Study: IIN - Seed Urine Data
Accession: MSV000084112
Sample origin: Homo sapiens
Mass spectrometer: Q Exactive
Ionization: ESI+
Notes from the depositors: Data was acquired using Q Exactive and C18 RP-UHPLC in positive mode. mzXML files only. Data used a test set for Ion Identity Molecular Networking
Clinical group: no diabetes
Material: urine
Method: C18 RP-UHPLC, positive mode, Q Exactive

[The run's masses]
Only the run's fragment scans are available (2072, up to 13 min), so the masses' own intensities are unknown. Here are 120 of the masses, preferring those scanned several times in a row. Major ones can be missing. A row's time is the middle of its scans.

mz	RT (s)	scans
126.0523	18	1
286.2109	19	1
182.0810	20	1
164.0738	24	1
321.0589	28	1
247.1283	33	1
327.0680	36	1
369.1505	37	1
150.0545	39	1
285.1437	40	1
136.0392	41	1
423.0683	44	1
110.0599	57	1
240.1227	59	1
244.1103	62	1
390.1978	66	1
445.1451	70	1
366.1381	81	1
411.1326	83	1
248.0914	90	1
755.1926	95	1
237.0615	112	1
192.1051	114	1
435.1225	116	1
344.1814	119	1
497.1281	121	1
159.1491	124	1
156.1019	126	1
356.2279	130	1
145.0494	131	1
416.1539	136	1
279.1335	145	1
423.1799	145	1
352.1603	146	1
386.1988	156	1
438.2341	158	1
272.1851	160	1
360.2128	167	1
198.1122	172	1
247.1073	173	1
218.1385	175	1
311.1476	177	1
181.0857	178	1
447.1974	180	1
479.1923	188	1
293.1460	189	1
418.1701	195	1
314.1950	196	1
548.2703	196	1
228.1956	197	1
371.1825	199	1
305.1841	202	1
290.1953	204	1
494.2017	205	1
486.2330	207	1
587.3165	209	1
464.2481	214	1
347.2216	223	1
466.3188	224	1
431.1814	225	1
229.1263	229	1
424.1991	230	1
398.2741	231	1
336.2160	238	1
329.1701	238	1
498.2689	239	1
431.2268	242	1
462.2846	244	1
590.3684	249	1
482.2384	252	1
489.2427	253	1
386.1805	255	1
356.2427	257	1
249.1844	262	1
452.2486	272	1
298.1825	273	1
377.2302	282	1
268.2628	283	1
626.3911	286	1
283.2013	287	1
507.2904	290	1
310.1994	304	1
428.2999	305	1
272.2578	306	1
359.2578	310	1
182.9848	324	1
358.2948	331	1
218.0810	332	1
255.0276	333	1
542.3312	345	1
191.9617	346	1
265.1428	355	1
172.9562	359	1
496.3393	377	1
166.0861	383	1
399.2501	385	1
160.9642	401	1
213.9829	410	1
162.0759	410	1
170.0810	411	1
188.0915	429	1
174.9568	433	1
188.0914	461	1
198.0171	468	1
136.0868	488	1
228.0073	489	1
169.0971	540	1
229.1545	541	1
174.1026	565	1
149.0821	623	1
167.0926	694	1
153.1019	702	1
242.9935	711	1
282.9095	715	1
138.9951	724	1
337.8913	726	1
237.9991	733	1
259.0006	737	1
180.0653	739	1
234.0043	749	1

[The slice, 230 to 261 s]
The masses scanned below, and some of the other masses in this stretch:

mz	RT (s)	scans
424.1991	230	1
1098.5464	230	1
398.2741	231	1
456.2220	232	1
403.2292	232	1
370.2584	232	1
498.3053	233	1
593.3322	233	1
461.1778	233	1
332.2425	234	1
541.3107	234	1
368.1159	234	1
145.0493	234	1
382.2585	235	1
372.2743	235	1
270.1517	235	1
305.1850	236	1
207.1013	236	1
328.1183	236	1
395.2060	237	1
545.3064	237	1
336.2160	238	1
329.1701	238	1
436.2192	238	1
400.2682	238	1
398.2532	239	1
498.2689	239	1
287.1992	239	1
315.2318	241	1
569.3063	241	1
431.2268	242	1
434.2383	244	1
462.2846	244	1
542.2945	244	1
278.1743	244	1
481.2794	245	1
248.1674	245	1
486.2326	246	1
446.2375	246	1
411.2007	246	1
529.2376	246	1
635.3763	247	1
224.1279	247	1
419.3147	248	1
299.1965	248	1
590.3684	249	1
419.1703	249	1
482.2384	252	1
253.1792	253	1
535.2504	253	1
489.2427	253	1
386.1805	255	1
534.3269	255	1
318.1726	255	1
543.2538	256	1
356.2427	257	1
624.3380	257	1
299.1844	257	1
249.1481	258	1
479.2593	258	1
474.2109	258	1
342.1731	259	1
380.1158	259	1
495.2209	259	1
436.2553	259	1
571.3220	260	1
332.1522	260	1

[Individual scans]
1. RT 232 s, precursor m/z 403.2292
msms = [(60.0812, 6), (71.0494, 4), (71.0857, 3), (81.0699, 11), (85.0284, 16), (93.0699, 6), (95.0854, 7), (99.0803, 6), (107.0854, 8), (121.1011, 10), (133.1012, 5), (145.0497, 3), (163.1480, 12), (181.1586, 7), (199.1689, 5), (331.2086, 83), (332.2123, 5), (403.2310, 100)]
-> Tentative composition C18H36NaO8+. (p = 0.63).
Assigned peaks:
- m/z 403.2310 C18H36NaO8+ (precursor)
- m/z 331.2086 C15H32NaO6+ loss of C3H4O2
- m/z 199.1689 C12H23O2+
- m/z 181.1586 C12H21O+
- m/z 163.1480 C12H19+
- m/z 145.0497 C6H9O4+
- m/z 133.1012 C10H13+
- m/z 121.1011 C9H13+
- m/z 107.0854 C8H11+
- m/z 99.0803 C6H11O+
- m/z 95.0854 C7H11+
- m/z 93.0699 C7H9+
- m/z 85.0284 C4H5O2+
- m/z 81.0699 C6H9+
- m/z 71.0857 C5H11+
- m/z 71.0494 C4H7O+
Chance of each structure for C18H36O8 [M+Na]+:
- CCC(C)COCCOCCOCCOCCOCCOCCC(=O)O 20%
- CCCCCOCCOCCOCCOCCOCCOCCC(=O)O 6%
- other 74%

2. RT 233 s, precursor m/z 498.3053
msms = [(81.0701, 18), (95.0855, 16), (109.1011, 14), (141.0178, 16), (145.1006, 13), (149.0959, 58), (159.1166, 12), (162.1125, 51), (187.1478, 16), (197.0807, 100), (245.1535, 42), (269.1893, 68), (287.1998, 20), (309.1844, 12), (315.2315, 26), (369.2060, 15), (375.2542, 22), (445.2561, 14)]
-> Tentative composition C26H44NO8+. (p = 0.61).
Assigned peaks:
- m/z 445.2561 C26H37O6+ loss of 2 H2O + NH3
- m/z 375.2542 C23H35O4+
- m/z 369.2060 C23H29O4+
- m/z 315.2315 C21H31O2+
- m/z 287.1998 C19H27O2+
- m/z 269.1893 C19H25O+
- m/z 245.1535 C16H21O2+
- m/z 197.0807 C10H13O4+
- m/z 187.1478 C14H19+
- m/z 162.1125 C7H16NO3+
- m/z 159.1166 C12H15+
- m/z 149.0959 C10H13O+
- m/z 145.1006 C11H13+
- m/z 141.0178 C6H5O4+
- m/z 109.1011 C8H13+
- m/z 95.0855 C7H11+
- m/z 81.0701 C6H9+

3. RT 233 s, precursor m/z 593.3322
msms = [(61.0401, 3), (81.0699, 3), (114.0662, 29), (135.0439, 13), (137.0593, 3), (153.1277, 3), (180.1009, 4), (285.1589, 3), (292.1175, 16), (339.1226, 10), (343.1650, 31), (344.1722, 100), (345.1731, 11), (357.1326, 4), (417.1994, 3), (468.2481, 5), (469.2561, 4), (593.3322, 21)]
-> Tentative composition C33H45N4O6+. (p = 0.84). Class: Tetrapyrroles and derivatives. A better scan would help confirm this.
Assigned peaks:
- m/z 593.3322 C33H45N4O6+ (precursor)
- m/z 468.2481 C26H34N3O5+
- m/z 344.1722 C19H24N2O4+•
- m/z 343.1650 C19H23N2O4+
- m/z 339.1226 C20H19O5+
- m/z 292.1175 C15H18NO5+
- m/z 135.0439 C8H7O2+
- m/z 114.0662 C4H8N3O+
Chance of each structure for C33H44N4O6 [M+H]+:
- CCC1=C(C)C(Cc2[nH]c(C=C3N=C(CC4NC(=O)C(C)C4CC)C(C)=C3CCC(=O)O)c(CCC(=O)O)c2C)NC1=O (in silico) 11%
- other 89%

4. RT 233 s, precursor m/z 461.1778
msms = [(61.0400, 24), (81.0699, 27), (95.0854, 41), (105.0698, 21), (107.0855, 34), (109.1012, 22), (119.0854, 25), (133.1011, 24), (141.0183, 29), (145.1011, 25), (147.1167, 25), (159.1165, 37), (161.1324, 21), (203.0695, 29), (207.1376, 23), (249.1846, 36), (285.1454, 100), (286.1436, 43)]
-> Tentative composition C22H30NaO9+. (p = 0.80).
Assigned peaks:
- m/z 285.1454 C16H22NaO3+
- m/z 249.1846 C16H25O2+
- m/z 207.1376 C13H19O2+
- m/z 203.0695 C12H11O3+
- m/z 161.1324 C12H17+
- m/z 159.1165 C12H15+
- m/z 147.1167 C11H15+
- m/z 145.1011 C11H13+
- m/z 141.0183 C6H5O4+
- m/z 133.1011 C10H13+
- m/z 119.0854 C9H11+
- m/z 109.1012 C8H13+
- m/z 107.0855 C8H11+
- m/z 105.0698 C8H9+
- m/z 95.0854 C7H11+
- m/z 81.0699 C6H9+

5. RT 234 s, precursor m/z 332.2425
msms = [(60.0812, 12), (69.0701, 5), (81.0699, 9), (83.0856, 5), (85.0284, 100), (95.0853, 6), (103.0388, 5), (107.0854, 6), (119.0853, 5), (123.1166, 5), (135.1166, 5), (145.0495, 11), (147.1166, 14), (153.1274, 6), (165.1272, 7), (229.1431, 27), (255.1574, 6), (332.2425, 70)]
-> Lipid: CAR 10:0;O (C17H33NO5, [M+H]+). Only the carbons, unsaturation and extra oxygens of the chain are known.
Assigned peaks:
- m/z 332.2425 C17H34NO5+ (precursor)
- m/z 229.1431 C12H21O4+
- m/z 165.1272 C11H17O+
- m/z 153.1274 C10H17O+
- m/z 147.1166 C11H15+
- m/z 145.0495 C6H9O4+
- m/z 135.1166 C10H15+
- m/z 123.1166 C9H15+
- m/z 119.0853 C9H11+
- m/z 107.0854 C8H11+
- m/z 103.0388 C4H7O3+
- m/z 95.0853 C7H11+
- m/z 85.0284 C4H5O2+
- m/z 83.0856 C6H11+
- m/z 81.0699 C6H9+
- m/z 69.0701 C5H9+
- m/z 60.0812 C3H10N+

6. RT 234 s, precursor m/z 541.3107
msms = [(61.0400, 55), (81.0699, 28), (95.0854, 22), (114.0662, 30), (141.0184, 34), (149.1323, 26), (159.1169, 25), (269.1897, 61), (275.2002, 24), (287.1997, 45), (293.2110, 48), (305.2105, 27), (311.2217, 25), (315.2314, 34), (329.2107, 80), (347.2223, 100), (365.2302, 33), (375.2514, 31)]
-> Tentative composition C27H45N2O9+. Another ion of the same compound would help confirm this. (p = 0.74).
Assigned peaks:
- m/z 375.2514 C23H35O4+
- m/z 365.2302 C21H33O5+
- m/z 347.2223 C21H31O4+
- m/z 329.2107 C21H29O3+
- m/z 315.2314 C21H31O2+
- m/z 311.2217 C18H31O4+
- m/z 305.2105 C19H29O3+
- m/z 293.2110 C18H29O3+
- m/z 287.1997 C19H27O2+
- m/z 275.2002 C18H27O2+
- m/z 269.1897 C19H25O+
- m/z 159.1169 C12H15+
- m/z 149.1323 C11H17+
- m/z 141.0184 C6H5O4+
- m/z 95.0854 C7H11+
- m/z 81.0699 C6H9+

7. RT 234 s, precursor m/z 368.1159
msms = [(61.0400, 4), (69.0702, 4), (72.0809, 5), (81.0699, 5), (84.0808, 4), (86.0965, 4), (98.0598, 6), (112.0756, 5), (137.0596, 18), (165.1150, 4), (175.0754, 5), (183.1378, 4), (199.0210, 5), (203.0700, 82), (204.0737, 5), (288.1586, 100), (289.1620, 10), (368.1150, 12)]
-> Likely formula C17H21NO6S ([M+H]+, ion C17H22NO6S+). (p = 0.96).
Assigned peaks:
- m/z 368.1150 C17H22NO6S+ (precursor)
- m/z 288.1586 C17H22NO3+ loss of SO3
- m/z 203.0700 C12H11O3+
- m/z 199.0210 C12H7OS+
- m/z 175.0754 C11H11O2+
- m/z 137.0596 C8H9O2+
- m/z 112.0756 C6H10NO+
- m/z 98.0598 C5H8NO+
- m/z 86.0965 C5H12N+
- m/z 84.0808 C5H10N+
- m/z 81.0699 C6H9+
- m/z 72.0809 C4H10N+
- m/z 69.0702 C5H9+
Chance of each structure for C17H21NO6S [M+H]+:
- COc1cc(C=CC=CC(=O)N2CCCCC2)ccc1OS(=O)(=O)O (in silico) 21%
- other 79%

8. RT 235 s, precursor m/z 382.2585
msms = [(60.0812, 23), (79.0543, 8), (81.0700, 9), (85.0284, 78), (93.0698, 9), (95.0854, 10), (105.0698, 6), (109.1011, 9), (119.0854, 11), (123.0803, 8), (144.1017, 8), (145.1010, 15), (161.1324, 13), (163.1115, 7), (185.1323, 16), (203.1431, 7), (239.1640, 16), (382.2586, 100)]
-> [M+H]+ of CAR 14:3;O, C21H35NO5 (rule-based lipid annotation).
Assigned peaks:
- m/z 382.2586 C21H36NO5+ (precursor)
- m/z 239.1640 C14H23O3+
- m/z 203.1431 C14H19O+
- m/z 185.1323 C14H17+
- m/z 163.1115 C11H15O+
- m/z 161.1324 C12H17+
- m/z 145.1010 C11H13+
- m/z 144.1017 C7H14NO2+
- m/z 123.0803 C8H11O+
- m/z 119.0854 C9H11+
- m/z 109.1011 C8H13+
- m/z 105.0698 C8H9+
- m/z 95.0854 C7H11+
- m/z 93.0698 C7H9+
- m/z 85.0284 C4H5O2+
- m/z 81.0700 C6H9+
- m/z 79.0543 C6H7+
- m/z 60.0812 C3H10N+

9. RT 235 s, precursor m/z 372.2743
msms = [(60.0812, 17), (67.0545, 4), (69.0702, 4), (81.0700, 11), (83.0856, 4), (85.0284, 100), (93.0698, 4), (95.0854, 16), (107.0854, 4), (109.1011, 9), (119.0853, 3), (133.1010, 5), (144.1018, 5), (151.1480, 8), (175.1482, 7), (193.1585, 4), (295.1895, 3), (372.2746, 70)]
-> Fragments are those of a acylcarnitine. Mass fits CAR 13:1;O, C20H37NO5, as [M+H]+.
Assigned peaks:
- m/z 372.2746 C20H38NO5+ (precursor)
- m/z 193.1585 C13H21O+
- m/z 175.1482 C13H19+
- m/z 151.1480 C11H19+
- m/z 144.1018 C7H14NO2+
- m/z 133.1010 C10H13+
- m/z 109.1011 C8H13+
- m/z 95.0854 C7H11+
- m/z 85.0284 C4H5O2+
- m/z 81.0700 C6H9+
- m/z 67.0545 C5H7+
- m/z 60.0812 C3H10N+

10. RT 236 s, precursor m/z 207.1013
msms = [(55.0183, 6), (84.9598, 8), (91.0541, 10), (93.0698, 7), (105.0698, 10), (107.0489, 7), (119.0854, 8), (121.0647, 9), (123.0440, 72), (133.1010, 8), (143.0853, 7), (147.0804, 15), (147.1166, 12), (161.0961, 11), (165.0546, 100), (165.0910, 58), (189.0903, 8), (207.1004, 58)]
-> Composition C12H15O3+; not identified further. (p = 1.00).
Assigned peaks:
- m/z 207.1004 C12H15O3+ (precursor)
- m/z 189.0903 C12H13O2+ loss of H2O
- m/z 165.0910 C10H13O2+ loss of C2H2O
- m/z 165.0546 C9H9O3+ loss of C3H6
- m/z 161.0961 C11H13O+ loss of CH2O2
- m/z 147.0804 C10H11O+ loss of C2H4O2
- m/z 143.0853 C11H11+ loss of CH2O2 + H2O
- m/z 133.1010 C10H13+ loss of C2H2O3
- m/z 123.0440 C7H7O2+ loss of C5H8O
- m/z 121.0647 C8H9O+ loss of C4H6O2
- m/z 119.0854 C9H11+ loss of C3H4O3
- m/z 107.0489 C7H7O+
- m/z 105.0698 C8H9+
- m/z 93.0698 C7H9+
- m/z 91.0541 C7H7+
- m/z 55.0183 C3H3O+

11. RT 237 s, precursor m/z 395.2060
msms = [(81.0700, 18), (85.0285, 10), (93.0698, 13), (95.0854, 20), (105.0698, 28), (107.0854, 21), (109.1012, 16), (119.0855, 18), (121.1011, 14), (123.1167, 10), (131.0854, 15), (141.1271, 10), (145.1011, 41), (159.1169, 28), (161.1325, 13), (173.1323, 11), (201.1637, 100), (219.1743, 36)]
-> Tentative composition C21H31O7+. (p = 0.81).
Assigned peaks:
- m/z 219.1743 C15H23O+
- m/z 201.1637 C15H21+
- m/z 173.1323 C13H17+
- m/z 161.1325 C12H17+
- m/z 159.1169 C12H15+
- m/z 145.1011 C11H13+
- m/z 141.1271 C9H17O+
- m/z 131.0854 C10H11+
- m/z 123.1167 C9H15+
- m/z 121.1011 C9H13+
- m/z 119.0855 C9H11+
- m/z 109.1012 C8H13+
- m/z 107.0854 C8H11+
- m/z 105.0698 C8H9+
- m/z 95.0854 C7H11+
- m/z 93.0698 C7H9+
- m/z 85.0285 C4H5O2+
- m/z 81.0700 C6H9+

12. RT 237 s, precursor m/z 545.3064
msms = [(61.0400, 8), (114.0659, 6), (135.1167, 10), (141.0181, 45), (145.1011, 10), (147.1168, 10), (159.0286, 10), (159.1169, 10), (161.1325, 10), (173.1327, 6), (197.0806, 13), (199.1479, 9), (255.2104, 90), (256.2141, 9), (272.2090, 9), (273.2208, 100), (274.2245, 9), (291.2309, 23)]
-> Low-mass fragments fit 173.1327 C13H17+, 161.1325 C12H17+, 159.1169 C12H15+, 147.1168 C11H15+, 145.1011 C11H13+, 135.1167 C10H15+, 114.0659 C4H8N3O+.

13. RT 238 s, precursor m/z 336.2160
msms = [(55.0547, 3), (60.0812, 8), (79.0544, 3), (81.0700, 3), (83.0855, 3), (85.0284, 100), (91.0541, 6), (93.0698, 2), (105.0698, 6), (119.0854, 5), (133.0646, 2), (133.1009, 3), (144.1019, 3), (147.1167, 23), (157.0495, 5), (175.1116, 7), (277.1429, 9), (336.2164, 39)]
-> Composition C19H30NO4+; not identified further. (p = 1.00). Class: Fatty Acyls.
Assigned peaks:
- m/z 336.2164 C19H30NO4+ (precursor)
- m/z 277.1429 C16H21O4+ loss of C3H9N
- m/z 175.1116 C12H15O+
- m/z 157.0495 C7H9O4+
- m/z 147.1167 C11H15+
- m/z 119.0854 C9H11+
- m/z 105.0698 C8H9+
- m/z 91.0541 C7H7+
- m/z 85.0284 C4H5O2+
- m/z 60.0812 C3H10N+

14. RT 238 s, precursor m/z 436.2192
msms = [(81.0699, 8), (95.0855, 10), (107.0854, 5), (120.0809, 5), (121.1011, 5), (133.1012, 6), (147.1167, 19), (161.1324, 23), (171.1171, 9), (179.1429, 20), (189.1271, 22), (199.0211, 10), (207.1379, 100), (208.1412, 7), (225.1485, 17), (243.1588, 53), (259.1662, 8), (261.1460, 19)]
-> Low-mass fragments fit 171.1171 C13H15+, 161.1324 C12H17+, 147.1167 C11H15+, 133.1012 C10H13+, 121.1011 C9H13+, 120.0809 C8H10N+, 107.0854 C8H11+, 95.0855 C7H11+, 81.0699 C6H9+.

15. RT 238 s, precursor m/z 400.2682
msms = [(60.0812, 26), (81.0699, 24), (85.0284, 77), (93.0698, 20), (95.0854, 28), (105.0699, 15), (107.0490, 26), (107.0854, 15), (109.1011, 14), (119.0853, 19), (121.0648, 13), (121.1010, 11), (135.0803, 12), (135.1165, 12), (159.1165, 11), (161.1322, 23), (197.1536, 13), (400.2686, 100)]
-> [M+H]+ of CAR 14:2;O2, C21H37NO6 (rule-based lipid annotation).
Assigned peaks:
- m/z 400.2686 C21H38NO6+ (precursor)
- m/z 197.1536 C12H21O2+
- m/z 161.1322 C12H17+
- m/z 159.1165 C12H15+
- m/z 135.1165 C10H15+
- m/z 135.0803 C9H11O+
- m/z 121.1010 C9H13+
- m/z 121.0648 C8H9O+
- m/z 119.0853 C9H11+
- m/z 109.1011 C8H13+
- m/z 107.0854 C8H11+
- m/z 107.0490 C7H7O+
- m/z 105.0699 C8H9+
- m/z 95.0854 C7H11+
- m/z 93.0698 C7H9+
- m/z 85.0284 C4H5O2+
- m/z 81.0699 C6H9+
- m/z 60.0812 C3H10N+

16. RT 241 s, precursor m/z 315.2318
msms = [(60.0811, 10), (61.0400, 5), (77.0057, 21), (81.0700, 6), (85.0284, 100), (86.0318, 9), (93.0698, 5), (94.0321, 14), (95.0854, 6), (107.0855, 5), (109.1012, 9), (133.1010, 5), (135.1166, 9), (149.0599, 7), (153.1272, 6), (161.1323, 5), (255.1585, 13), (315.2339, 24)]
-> Tentative composition C21H31O2+. (p = 0.78).
Assigned peaks:
- m/z 315.2339 C21H31O2+ (precursor)
- m/z 161.1323 C12H17+
- m/z 153.1272 C10H17O+
- m/z 149.0599 C9H9O2+
- m/z 135.1166 C10H15+
- m/z 133.1010 C10H13+
- m/z 109.1012 C8H13+
- m/z 107.0855 C8H11+
- m/z 95.0854 C7H11+
- m/z 93.0698 C7H9+
- m/z 85.0284 C4H5O2+
- m/z 81.0700 C6H9+
Chance of each structure:
- Alfaxalone, CC(=O)C1CCC2C3CCC4CC(O)CCC4(C)C3C(=O)CC12C as [M+H-H2O]+ 9%
- 16-Dehydropregnenolone, CC(=O)C1=CCC2C3CC=C4CC(O)CCC4(C)C3CCC12C as [M+H]+ 5%
- Tetrahydrodeoxycortisol, CC12CCC(O)CC1CCC1C2CCC2(C)C1CCC2(O)C(=O)CO as [M+H-2H2O]+ 3%
- other 83%

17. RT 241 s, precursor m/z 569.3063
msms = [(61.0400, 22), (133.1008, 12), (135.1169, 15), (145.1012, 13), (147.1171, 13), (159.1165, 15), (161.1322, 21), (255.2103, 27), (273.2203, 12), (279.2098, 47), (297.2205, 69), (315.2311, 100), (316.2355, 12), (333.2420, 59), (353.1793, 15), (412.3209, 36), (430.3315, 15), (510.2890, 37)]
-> Low-mass fragments fit 161.1322 C12H17+, 159.1165 C12H15+, 147.1171 C11H15+, 145.1012 C11H13+, 135.1169 C10H15+, 133.1008 C10H13+. Formula candidates: C28H45N2O10+, score 0.37.

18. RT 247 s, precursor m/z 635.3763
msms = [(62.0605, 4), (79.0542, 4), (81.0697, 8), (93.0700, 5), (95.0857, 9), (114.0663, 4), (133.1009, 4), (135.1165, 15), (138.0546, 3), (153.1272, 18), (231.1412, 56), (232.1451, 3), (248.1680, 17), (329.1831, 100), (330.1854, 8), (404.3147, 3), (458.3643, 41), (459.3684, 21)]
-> Low-mass fragments fit 135.1165 C10H15+, 95.0857 C7H11+, 81.0697 C6H9+.

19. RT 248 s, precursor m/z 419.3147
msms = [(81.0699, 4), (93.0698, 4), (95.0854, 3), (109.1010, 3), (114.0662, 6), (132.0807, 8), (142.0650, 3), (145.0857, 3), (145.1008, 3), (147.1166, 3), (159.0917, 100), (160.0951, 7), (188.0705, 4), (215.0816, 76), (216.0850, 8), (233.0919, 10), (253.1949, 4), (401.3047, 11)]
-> Neutral losses: H2O to 401.3047. Low-mass fragments fit 159.0917 C10H11N2+, 132.0807 C9H10N+, 114.0662 C4H8N3O+. Possible markers: 159.0917 (tryptophan immonium).

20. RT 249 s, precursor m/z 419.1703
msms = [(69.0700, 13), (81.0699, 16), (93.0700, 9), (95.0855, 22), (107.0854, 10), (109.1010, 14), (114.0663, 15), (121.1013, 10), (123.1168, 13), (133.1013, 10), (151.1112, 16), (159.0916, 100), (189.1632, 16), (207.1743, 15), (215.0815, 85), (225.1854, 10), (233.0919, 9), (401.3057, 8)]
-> Low-mass fragments fit 159.0916 C10H11N2+, 133.1013 C10H13+, 123.1168 C9H15+, 121.1013 C9H13+, 109.1010 C8H13+, 107.0854 C8H11+, 95.0855 C7H11+, 93.0700 C7H9+, 81.0699 C6H9+, 69.0700 C5H9+. Possible markers: 159.0916 (tryptophan immonium). Formula candidates: C23H23N4O4+, score 0.33.

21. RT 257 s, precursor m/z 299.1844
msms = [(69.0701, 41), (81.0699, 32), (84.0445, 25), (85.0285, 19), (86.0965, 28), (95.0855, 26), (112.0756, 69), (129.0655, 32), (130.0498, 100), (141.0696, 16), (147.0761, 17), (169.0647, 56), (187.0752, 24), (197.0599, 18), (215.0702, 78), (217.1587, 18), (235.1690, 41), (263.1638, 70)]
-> Neutral losses: 2 H2O to 263.1638, CH2O2 + H2O to 235.1690. Low-mass fragments fit 141.0696 C11H9+, 112.0756 C6H10NO+, 95.0855 C7H11+, 86.0965 C5H12N+, 85.0285 C4H5O2+, 84.0445 C4H6NO+, 81.0699 C6H9+, 69.0701 C5H9+. Possible markers: 86.0965 (leucine or isoleucine immonium), 84.0445 (glutamate or glutamine fragment).

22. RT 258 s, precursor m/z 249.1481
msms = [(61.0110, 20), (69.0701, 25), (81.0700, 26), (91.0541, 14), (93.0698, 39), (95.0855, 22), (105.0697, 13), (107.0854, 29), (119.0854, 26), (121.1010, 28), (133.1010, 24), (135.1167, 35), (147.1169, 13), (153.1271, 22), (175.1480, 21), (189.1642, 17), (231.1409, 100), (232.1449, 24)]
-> Likely formula C15H20O3 ([M+H]+, ion C15H21O3+). (p = 0.72).
Assigned peaks:
- m/z 175.1480 C13H19+ loss of C2H2O3
- m/z 153.1271 C10H17O+ loss of C5H4O2
- m/z 147.1169 C11H15+
- m/z 135.1167 C10H15+
- m/z 133.1010 C10H13+
- m/z 121.1010 C9H13+
- m/z 119.0854 C9H11+
- m/z 107.0854 C8H11+
- m/z 105.0697 C8H9+
- m/z 95.0855 C7H11+
- m/z 93.0698 C7H9+
- m/z 91.0541 C7H7+
- m/z 81.0700 C6H9+
- m/z 69.0701 C5H9+

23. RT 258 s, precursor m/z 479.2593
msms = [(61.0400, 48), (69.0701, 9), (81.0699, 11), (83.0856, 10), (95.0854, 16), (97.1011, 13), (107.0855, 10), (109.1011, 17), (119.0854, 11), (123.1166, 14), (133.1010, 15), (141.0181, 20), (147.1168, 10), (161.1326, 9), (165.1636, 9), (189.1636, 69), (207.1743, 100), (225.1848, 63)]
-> Low-mass fragments fit 165.1636 C12H21+, 161.1326 C12H17+, 147.1168 C11H15+, 133.1010 C10H13+, 123.1166 C9H15+, 119.0854 C9H11+, 109.1011 C8H13+, 107.0855 C8H11+, 97.1011 C7H13+, 95.0854 C7H11+, 83.0856 C6H11+, 81.0699 C6H9+, 69.0701 C5H9+. Formula candidates: C21H39N2O10+, score 0.50.

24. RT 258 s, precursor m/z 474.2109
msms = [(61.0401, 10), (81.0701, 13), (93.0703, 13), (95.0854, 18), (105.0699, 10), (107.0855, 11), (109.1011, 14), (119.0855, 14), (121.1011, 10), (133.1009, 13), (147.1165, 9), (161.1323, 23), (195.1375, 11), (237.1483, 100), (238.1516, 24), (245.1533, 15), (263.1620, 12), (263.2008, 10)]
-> Tentative composition C25H32NO8+. Another ion of the same compound would help confirm this. (p = 0.74).
Assigned peaks:
- m/z 263.2008 C17H27O2+
- m/z 245.1533 C16H21O2+
- m/z 237.1483 C14H21O3+
- m/z 195.1375 C12H19O2+
- m/z 161.1323 C12H17+
- m/z 147.1165 C11H15+
- m/z 133.1009 C10H13+
- m/z 121.1011 C9H13+
- m/z 119.0855 C9H11+
- m/z 109.1011 C8H13+
- m/z 107.0855 C8H11+
- m/z 105.0699 C8H9+
- m/z 95.0854 C7H11+
- m/z 93.0703 C7H9+
- m/z 81.0701 C6H9+

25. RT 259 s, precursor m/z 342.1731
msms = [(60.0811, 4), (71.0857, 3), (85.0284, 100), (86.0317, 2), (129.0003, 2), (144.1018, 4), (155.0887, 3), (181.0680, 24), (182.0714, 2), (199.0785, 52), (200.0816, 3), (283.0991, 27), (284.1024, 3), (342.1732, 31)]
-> Tentative composition C17H28NO4S+. A better scan would help confirm this. (p = 0.90).
Assigned peaks:
- m/z 342.1732 C17H28NO4S+ (precursor)
- m/z 283.0991 C14H19O4S+ loss of C3H9N
- m/z 199.0785 C10H15O2S+
- m/z 181.0680 C10H13OS+
- m/z 85.0284 C4H5O2+

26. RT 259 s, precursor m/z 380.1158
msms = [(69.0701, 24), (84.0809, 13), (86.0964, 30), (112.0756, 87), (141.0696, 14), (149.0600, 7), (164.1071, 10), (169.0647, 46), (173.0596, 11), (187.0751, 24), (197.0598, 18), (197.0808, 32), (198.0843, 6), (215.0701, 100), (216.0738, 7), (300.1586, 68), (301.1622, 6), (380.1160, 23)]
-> Likely formula C18H21NO6S ([M+H]+, ion C18H22NO6S+). (p = 0.71).
Assigned peaks:
- m/z 380.1160 C18H22NO6S+ (precursor)
- m/z 300.1586 C18H22NO3+ loss of SO3
- m/z 215.0701 C13H11O3+
- m/z 197.0808 C10H13O4+
- m/z 197.0598 C13H9O2+
- m/z 187.0751 C12H11O2+
- m/z 173.0596 C11H9O2+
- m/z 169.0647 C12H9O+
- m/z 164.1071 C10H14NO+
- m/z 149.0600 C9H9O2+
- m/z 141.0696 C11H9+
- m/z 112.0756 C6H10NO+
- m/z 86.0964 C5H12N+
- m/z 84.0809 C5H10N+
- m/z 69.0701 C5H9+
Chance of each structure for C18H21NO6S [M+H]+:
- O=C(C=CC=CC=Cc1ccc(OS(=O)(=O)O)c(O)c1)N1CCCCC1 (in silico) 5%
- O=C(C=CC=CC=Cc1ccc(O)c(OS(=O)(=O)O)c1)N1CCCCC1 (in silico) 5%
- other 90%

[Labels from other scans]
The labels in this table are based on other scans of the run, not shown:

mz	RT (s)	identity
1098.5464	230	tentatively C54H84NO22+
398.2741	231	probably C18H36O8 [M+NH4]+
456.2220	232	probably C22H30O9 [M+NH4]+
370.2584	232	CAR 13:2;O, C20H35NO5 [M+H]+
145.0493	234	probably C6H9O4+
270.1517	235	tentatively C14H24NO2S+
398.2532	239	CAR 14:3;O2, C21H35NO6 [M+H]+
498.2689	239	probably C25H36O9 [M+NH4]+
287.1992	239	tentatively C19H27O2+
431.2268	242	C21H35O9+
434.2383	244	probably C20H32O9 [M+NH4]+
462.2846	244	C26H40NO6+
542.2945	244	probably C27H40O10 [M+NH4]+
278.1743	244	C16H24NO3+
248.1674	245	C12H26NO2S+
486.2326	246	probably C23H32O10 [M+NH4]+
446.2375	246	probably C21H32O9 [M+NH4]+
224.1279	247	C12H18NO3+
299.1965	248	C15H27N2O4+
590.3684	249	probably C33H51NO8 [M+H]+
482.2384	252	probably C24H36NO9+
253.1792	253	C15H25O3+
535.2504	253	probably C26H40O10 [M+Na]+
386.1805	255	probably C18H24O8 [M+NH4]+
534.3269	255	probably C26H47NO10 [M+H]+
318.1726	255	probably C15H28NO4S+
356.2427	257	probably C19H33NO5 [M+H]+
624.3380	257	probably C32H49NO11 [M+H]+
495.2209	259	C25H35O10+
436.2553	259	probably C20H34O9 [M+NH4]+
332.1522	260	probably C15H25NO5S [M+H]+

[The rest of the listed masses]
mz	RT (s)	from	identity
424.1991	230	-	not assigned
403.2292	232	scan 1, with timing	probably [M+Na]+ of the molecule that gives 398.2741 (C18H36O8)
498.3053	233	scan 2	tentatively C26H44NO8+
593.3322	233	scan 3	tentatively C33H45N4O6+
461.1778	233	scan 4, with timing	probably [M+Na]+ of the molecule that gives 456.2220 (C22H30O9)
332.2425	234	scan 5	CAR 10:0;O, C17H33NO5 [M+H]+
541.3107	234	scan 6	tentatively C27H45N2O9+
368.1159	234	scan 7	probably C17H21NO6S [M+H]+
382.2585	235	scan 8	CAR 14:3;O, C21H35NO5 [M+H]+
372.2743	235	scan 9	CAR 13:1;O, C20H37NO5 [M+H]+
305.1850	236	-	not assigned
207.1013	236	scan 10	C12H15O3+
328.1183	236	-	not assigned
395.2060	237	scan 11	tentatively C21H31O7+
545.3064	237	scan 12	not assigned
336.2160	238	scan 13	C19H30NO4+
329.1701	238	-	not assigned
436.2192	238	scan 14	not assigned
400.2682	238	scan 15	CAR 14:2;O2, C21H37NO6 [M+H]+
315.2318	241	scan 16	tentatively C21H31O2+
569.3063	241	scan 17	not assigned
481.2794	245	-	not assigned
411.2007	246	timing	probably [M+H-H2O]+ of the molecule that gives 446.2375 (C21H32O9)
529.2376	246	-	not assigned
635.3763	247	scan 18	not assigned
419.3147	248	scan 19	not assigned
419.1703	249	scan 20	not assigned
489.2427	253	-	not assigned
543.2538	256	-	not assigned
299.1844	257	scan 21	not assigned
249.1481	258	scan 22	probably C15H20O3 [M+H]+
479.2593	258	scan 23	not assigned
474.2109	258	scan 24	tentatively C25H32NO8+
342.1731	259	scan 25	tentatively C17H28NO4S+
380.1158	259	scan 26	probably C18H21NO6S [M+H]+
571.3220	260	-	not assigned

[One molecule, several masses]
- At 231 s, 2 masses probably come from one molecule, C18H36O8: 398.2741 [M+NH4]+ and 403.2292 [M+Na]+.
- At 232 s, 2 masses probably come from one molecule, C22H30O9: 456.2220 [M+NH4]+ and 461.1778 [M+Na]+.
- At 246 s, 2 masses probably come from one molecule, C21H32O9: 446.2375 [M+NH4]+ and 411.2007 [M+H-H2O]+.